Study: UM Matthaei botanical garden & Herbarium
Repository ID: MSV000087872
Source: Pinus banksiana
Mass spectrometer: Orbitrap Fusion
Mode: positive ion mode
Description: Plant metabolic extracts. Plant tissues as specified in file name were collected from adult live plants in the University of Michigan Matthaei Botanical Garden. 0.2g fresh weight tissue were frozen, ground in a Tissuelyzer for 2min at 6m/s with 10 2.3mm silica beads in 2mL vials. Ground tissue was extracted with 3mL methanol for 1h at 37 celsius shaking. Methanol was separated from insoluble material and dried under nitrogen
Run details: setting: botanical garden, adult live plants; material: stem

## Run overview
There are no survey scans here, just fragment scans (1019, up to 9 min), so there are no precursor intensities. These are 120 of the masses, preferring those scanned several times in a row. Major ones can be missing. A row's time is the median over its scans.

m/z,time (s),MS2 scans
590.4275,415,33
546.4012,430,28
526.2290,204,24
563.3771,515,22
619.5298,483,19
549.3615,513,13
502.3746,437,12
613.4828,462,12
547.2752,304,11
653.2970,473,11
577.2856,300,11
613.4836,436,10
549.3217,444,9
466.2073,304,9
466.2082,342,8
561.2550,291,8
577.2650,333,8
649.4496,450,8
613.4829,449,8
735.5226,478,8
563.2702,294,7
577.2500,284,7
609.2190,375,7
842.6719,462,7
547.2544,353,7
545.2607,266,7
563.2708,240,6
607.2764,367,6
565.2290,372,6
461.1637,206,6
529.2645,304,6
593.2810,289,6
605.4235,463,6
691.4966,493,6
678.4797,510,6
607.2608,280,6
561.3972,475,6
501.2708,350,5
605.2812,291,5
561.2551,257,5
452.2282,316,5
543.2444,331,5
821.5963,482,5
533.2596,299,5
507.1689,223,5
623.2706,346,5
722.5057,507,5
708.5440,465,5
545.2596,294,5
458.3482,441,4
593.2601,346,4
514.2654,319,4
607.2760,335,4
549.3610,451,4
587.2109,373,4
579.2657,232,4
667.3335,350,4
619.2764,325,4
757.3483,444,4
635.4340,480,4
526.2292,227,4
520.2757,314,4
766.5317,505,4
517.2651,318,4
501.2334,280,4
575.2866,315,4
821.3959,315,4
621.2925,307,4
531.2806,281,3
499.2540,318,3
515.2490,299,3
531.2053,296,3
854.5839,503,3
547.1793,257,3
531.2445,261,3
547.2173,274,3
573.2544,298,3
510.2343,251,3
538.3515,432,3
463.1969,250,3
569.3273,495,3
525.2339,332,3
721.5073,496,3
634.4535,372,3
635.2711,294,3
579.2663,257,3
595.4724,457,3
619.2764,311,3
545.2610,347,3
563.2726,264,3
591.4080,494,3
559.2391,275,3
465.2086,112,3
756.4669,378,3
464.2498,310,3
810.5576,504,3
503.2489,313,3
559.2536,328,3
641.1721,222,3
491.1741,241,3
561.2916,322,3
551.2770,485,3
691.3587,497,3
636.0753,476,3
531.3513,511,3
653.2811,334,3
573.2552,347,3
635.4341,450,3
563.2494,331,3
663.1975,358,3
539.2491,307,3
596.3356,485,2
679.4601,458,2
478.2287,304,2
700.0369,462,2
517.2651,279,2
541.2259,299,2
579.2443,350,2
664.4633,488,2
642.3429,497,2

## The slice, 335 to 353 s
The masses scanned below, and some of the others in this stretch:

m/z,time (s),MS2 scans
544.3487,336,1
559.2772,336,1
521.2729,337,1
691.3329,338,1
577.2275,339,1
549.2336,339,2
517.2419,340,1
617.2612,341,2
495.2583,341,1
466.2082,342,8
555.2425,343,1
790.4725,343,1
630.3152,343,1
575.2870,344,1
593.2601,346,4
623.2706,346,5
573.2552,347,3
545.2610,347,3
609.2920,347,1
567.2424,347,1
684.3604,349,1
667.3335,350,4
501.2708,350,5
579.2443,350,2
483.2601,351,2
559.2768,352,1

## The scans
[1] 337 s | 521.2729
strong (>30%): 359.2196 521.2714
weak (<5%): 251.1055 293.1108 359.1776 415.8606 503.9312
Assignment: Neutral losses: C6H10O5 to 359.2196. Tentative composition C26H42NaO9+.

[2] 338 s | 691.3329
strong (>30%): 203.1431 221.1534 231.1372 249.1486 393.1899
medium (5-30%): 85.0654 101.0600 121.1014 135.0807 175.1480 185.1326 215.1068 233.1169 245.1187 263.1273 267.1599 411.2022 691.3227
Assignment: Fragment formulas: 411.2022 C21H31O8+, 393.1899 C21H29O7+, 249.1486 C15H21O3+, 231.1372 C15H19O2+, 221.1534 C14H21O2+, 203.1431 C14H19O+. Tentative composition C36H51O13+.

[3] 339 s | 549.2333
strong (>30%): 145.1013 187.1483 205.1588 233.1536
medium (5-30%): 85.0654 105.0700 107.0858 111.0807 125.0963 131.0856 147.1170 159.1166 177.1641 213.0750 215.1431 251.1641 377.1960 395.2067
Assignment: Peaks explained: 233.1536 C15H21O2+, 205.1588 C14H21O+, 187.1483 C14H19+, 145.1013 C11H13+. Composition C28H37O11+; not identified further.

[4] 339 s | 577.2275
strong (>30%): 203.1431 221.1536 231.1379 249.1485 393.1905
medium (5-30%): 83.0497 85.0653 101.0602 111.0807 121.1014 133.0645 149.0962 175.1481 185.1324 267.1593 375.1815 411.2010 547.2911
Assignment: Fragments: 249.1485 C15H21O3+, 221.1536 C14H21O2+, 203.1431 C14H19O+. Likely formula C29H36O12 ([M+H]+, ion C29H37O12+).

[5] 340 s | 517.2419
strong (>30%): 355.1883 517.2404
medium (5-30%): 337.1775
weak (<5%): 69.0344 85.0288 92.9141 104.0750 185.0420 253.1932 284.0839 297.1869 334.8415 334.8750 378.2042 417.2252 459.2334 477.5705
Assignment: Neutral losses: C6H10O5 to 355.1883, C6H12O6 to 337.1775. Fragments: 355.1883 C20H28NaO4+, 337.1775 C20H26NaO3+, 185.0420 C6H10NaO5+. Tentative composition C26H38NaO9+.

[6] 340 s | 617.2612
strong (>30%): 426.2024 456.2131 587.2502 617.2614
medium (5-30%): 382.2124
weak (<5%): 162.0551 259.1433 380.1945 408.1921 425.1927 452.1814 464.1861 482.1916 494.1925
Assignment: Neutral losses: CH2O to 587.2502. Likely formula C32H40O12 ([M+H]+, ion C32H41O12+). This scan alone may not settle the call.

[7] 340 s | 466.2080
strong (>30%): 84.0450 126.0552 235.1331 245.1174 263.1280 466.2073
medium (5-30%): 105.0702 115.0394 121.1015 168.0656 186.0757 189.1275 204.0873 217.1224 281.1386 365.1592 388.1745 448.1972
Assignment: Assigned product ions: 263.1280 C15H19O4+, 245.1174 C15H17O3+, 235.1331 C14H19O3+, 217.1224 C14H17O2+, 126.0552 C6H8NO2+, 84.0450 C4H6NO+. Composition C23H32NO9+; not identified further.

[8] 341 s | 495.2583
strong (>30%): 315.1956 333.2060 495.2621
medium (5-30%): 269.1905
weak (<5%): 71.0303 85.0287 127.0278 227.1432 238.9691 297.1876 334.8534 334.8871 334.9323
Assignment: Neutral losses: C6H10O5 to 333.2060, C6H12O6 to 315.1956. Likely formula C26H38O9 ([M+H]+, ion C26H39O9+).
Ranked candidates for C26H38O9 [M+H]+:
10% C=C1C(=O)C23CCC4C(C)(C(=O)OC5OC(CO)C(O)C(O)C5O)CCCC4(C)C2(O)CCC1C3
90% something else

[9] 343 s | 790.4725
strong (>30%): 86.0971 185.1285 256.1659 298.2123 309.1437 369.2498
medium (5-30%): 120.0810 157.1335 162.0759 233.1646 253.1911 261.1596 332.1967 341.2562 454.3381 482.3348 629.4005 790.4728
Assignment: Fragments with one fitting formula: 120.0810 C8H10N+, 86.0971 C5H12N+. Often a marker: 120.0810 (phenylalanine immonium), 86.0971 (leucine or isoleucine immonium); isomers are possible. No formula scored well. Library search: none.

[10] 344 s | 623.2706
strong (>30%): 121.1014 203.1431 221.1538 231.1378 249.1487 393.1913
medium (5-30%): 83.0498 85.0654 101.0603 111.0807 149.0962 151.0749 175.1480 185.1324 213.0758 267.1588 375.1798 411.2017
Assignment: Fragment formulas: 249.1487 C15H21O3+, 221.1538 C14H21O2+. Composition C31H43O13+; not identified further. Class: Prenol lipids.

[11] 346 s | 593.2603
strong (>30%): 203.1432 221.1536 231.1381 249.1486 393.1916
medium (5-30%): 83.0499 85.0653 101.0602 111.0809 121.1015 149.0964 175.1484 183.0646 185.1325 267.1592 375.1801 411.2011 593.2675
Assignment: Assigned product ions: 249.1486 C15H21O3+, 231.1381 C15H19O2+, 221.1536 C14H21O2+, 203.1432 C14H19O+. Likely formula C30H40O12 ([M+H]+, ion C30H41O12+).

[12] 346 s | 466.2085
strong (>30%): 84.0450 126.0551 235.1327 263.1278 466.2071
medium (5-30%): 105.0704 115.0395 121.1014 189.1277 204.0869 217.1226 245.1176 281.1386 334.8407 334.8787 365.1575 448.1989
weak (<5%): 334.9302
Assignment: Fragments: 263.1278 C15H19O4+, 245.1176 C15H17O3+, 235.1327 C14H19O3+, 217.1226 C14H17O2+, 126.0551 C6H8NO2+, 84.0450 C4H6NO+. Composition C23H32NO9+; not identified further.

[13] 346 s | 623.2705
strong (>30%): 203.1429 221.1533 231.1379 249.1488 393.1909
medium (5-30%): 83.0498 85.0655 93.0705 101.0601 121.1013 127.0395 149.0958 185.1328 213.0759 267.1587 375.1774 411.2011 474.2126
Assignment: Assigned product ions: 393.1909 C21H29O7+, 249.1488 C15H21O3+, 231.1379 C15H19O2+, 221.1533 C14H21O2+, 203.1429 C14H19O+, 121.1013 C9H13+. Composition C31H43O13+; not identified further.

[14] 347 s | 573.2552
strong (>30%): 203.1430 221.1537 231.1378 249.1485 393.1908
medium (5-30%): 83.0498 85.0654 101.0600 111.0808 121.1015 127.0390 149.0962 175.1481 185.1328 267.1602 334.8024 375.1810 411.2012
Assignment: Assigned ions: 393.1908 C21H29O7+, 249.1485 C15H21O3+, 221.1537 C14H21O2+, 203.1430 C14H19O+. Composition C27H41O13+; not identified further.

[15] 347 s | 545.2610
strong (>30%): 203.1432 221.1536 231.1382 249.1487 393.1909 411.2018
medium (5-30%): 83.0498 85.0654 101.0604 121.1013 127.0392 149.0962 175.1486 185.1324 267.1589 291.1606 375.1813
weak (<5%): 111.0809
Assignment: Fragments: 393.1909 C21H29O7+, 249.1487 C15H21O3+, 221.1536 C14H21O2+, 203.1432 C14H19O+. Composition C26H41O12+; not identified further.

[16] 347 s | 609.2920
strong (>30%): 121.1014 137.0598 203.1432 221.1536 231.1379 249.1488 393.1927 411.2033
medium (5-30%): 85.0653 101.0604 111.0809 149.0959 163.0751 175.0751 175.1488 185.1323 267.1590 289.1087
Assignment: Fragments: 249.1488 C15H21O3+, 221.1536 C14H21O2+. Tentative composition C31H45O12+.

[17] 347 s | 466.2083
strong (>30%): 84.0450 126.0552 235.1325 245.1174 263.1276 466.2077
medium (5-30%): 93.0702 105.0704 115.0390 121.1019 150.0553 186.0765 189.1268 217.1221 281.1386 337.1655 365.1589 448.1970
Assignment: Assigned product ions: 263.1276 C15H19O4+, 126.0552 C6H8NO2+, 84.0450 C4H6NO+. Composition C23H32NO9+; not identified further.

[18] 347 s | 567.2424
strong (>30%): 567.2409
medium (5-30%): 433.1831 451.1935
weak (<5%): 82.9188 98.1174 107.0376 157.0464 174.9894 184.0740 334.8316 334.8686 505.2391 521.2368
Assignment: Neutral losses: CH2O2 to 521.2368. Assigned product ions: 505.2391 C25H38NaO9+, 451.1935 C21H32NaO9+, 433.1831 C21H30NaO8+. Tentative composition C26H40NaO12+.
Ranked candidates for C26H40O12 [M+Na]+:
6% CC=C(CO)C(=O)OC1C(O)C(OC(=O)C(=CC)CO)C(OC(=O)C(C)CC)C(O)C1OC(=O)C(C)CC
4% CC=C(CO)C(=O)OC1C(O)C(OC(=O)C(C)CC)C(O)C(OC(=O)C(C)CC)C1OC(=O)C(=CC)CO
90% something else

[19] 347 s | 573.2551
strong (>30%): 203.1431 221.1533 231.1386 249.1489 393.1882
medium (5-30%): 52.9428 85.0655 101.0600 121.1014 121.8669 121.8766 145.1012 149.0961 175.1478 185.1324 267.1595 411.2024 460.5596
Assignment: Composition C27H41O13+; not identified further.

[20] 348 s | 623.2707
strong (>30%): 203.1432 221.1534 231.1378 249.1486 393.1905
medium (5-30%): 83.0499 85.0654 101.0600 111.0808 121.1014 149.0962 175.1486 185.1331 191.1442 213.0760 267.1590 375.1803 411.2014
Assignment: Composition C31H43O13+; not identified further.

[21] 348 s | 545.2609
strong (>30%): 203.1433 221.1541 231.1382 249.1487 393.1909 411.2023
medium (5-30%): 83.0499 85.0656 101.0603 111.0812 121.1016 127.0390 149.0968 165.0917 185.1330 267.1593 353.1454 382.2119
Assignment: Peaks explained: 393.1909 C21H29O7+, 249.1487 C15H21O3+, 231.1382 C15H19O2+, 221.1541 C14H21O2+. Composition C26H41O12+; not identified further.

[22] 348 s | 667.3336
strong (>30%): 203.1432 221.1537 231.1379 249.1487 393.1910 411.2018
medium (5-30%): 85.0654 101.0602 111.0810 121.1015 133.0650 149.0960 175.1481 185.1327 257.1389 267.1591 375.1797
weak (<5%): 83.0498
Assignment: Fragments with one fitting formula: 121.1015 C9H13+, 111.0810 C7H11O+, 101.0602 C5H9O2+, 85.0654 C5H9O+. Tentative formulas, best first: C34H51O13+, score 0.62. Top candidate: [M+H]+ of C34H50O13. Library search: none.

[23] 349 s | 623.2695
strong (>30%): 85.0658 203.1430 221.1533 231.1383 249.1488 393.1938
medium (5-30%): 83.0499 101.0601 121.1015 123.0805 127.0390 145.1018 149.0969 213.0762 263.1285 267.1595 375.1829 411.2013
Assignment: Fragments: 249.1488 C15H21O3+, 231.1383 C15H19O2+, 221.1533 C14H21O2+, 203.1430 C14H19O+. Composition C31H43O13+; not identified further. Class: Prenol lipids.

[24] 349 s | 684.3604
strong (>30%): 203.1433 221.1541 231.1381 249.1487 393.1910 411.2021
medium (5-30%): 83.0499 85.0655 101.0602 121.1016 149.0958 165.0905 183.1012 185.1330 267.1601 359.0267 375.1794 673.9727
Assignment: Fragments with one fitting formula: 121.1016 C9H13+, 101.0602 C5H9O2+, 85.0655 C5H9O+, 83.0499 C5H7O+. Tentative formulas, best first: C34H54NO13+, score 0.33. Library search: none.

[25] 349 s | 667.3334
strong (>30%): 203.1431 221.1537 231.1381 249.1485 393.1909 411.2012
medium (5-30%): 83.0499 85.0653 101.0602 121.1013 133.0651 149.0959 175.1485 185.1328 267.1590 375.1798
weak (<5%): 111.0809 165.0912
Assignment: Tentative formulas, best first: C34H51O13+, score 0.66. Top candidate: [M+H]+ of C34H50O13. Under C34H51O13+: assigned ions: 249.1485 C15H21O3+, 221.1537 C14H21O2+, 203.1431 C14H19O+. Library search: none.

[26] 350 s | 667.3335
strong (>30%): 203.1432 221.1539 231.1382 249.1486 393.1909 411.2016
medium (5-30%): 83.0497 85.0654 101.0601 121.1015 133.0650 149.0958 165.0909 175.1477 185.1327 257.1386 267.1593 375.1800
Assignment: Tentative formulas, best first: C34H51O13+, score 0.64. Top candidate: [M+H]+ of C34H50O13. Under C34H51O13+: assigned product ions: 249.1486 C15H21O3+, 221.1539 C14H21O2+. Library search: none.

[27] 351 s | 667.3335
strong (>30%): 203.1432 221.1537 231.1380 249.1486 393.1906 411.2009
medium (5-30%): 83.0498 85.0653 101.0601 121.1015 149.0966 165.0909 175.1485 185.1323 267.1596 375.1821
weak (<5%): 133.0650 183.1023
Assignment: Tentative formulas, best first: C34H51O13+, score 0.64. Top candidate: [M+H]+ of C34H50O13. Under C34H51O13+: fragments: 249.1486 C15H21O3+, 231.1380 C15H19O2+, 221.1537 C14H21O2+, 203.1432 C14H19O+. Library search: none.

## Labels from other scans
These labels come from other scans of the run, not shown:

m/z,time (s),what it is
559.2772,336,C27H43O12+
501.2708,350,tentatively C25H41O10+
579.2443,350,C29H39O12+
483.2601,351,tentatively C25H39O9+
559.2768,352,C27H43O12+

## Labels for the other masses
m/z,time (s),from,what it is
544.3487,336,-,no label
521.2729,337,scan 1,tentatively C26H42NaO9+
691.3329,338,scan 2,tentatively C36H51O13+
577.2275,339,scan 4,probably C29H36O12 [M+H]+
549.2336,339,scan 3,C28H37O11+
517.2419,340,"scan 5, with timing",probably [M+Na]+ of the molecule that gives 495.2583 (C26H38O9)
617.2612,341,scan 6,probably C32H40O12 [M+H]+
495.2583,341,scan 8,probably C26H38O9 [M+H]+
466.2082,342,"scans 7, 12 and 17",C23H32NO9+
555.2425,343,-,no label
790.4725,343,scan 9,no label
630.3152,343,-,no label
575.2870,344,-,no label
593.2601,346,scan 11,probably C30H40O12 [M+H]+
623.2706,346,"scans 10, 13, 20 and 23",C31H43O13+
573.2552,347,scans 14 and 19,C27H41O13+
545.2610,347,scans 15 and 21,C26H41O12+
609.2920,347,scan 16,tentatively C31H45O12+
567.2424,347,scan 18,tentatively C26H40NaO12+
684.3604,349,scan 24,no label
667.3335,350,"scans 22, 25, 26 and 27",no label

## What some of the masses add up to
- At 341 s, 2 masses probably come from one molecule, C26H38O9: 495.2583 [M+H]+ and 517.2419 [M+Na]+.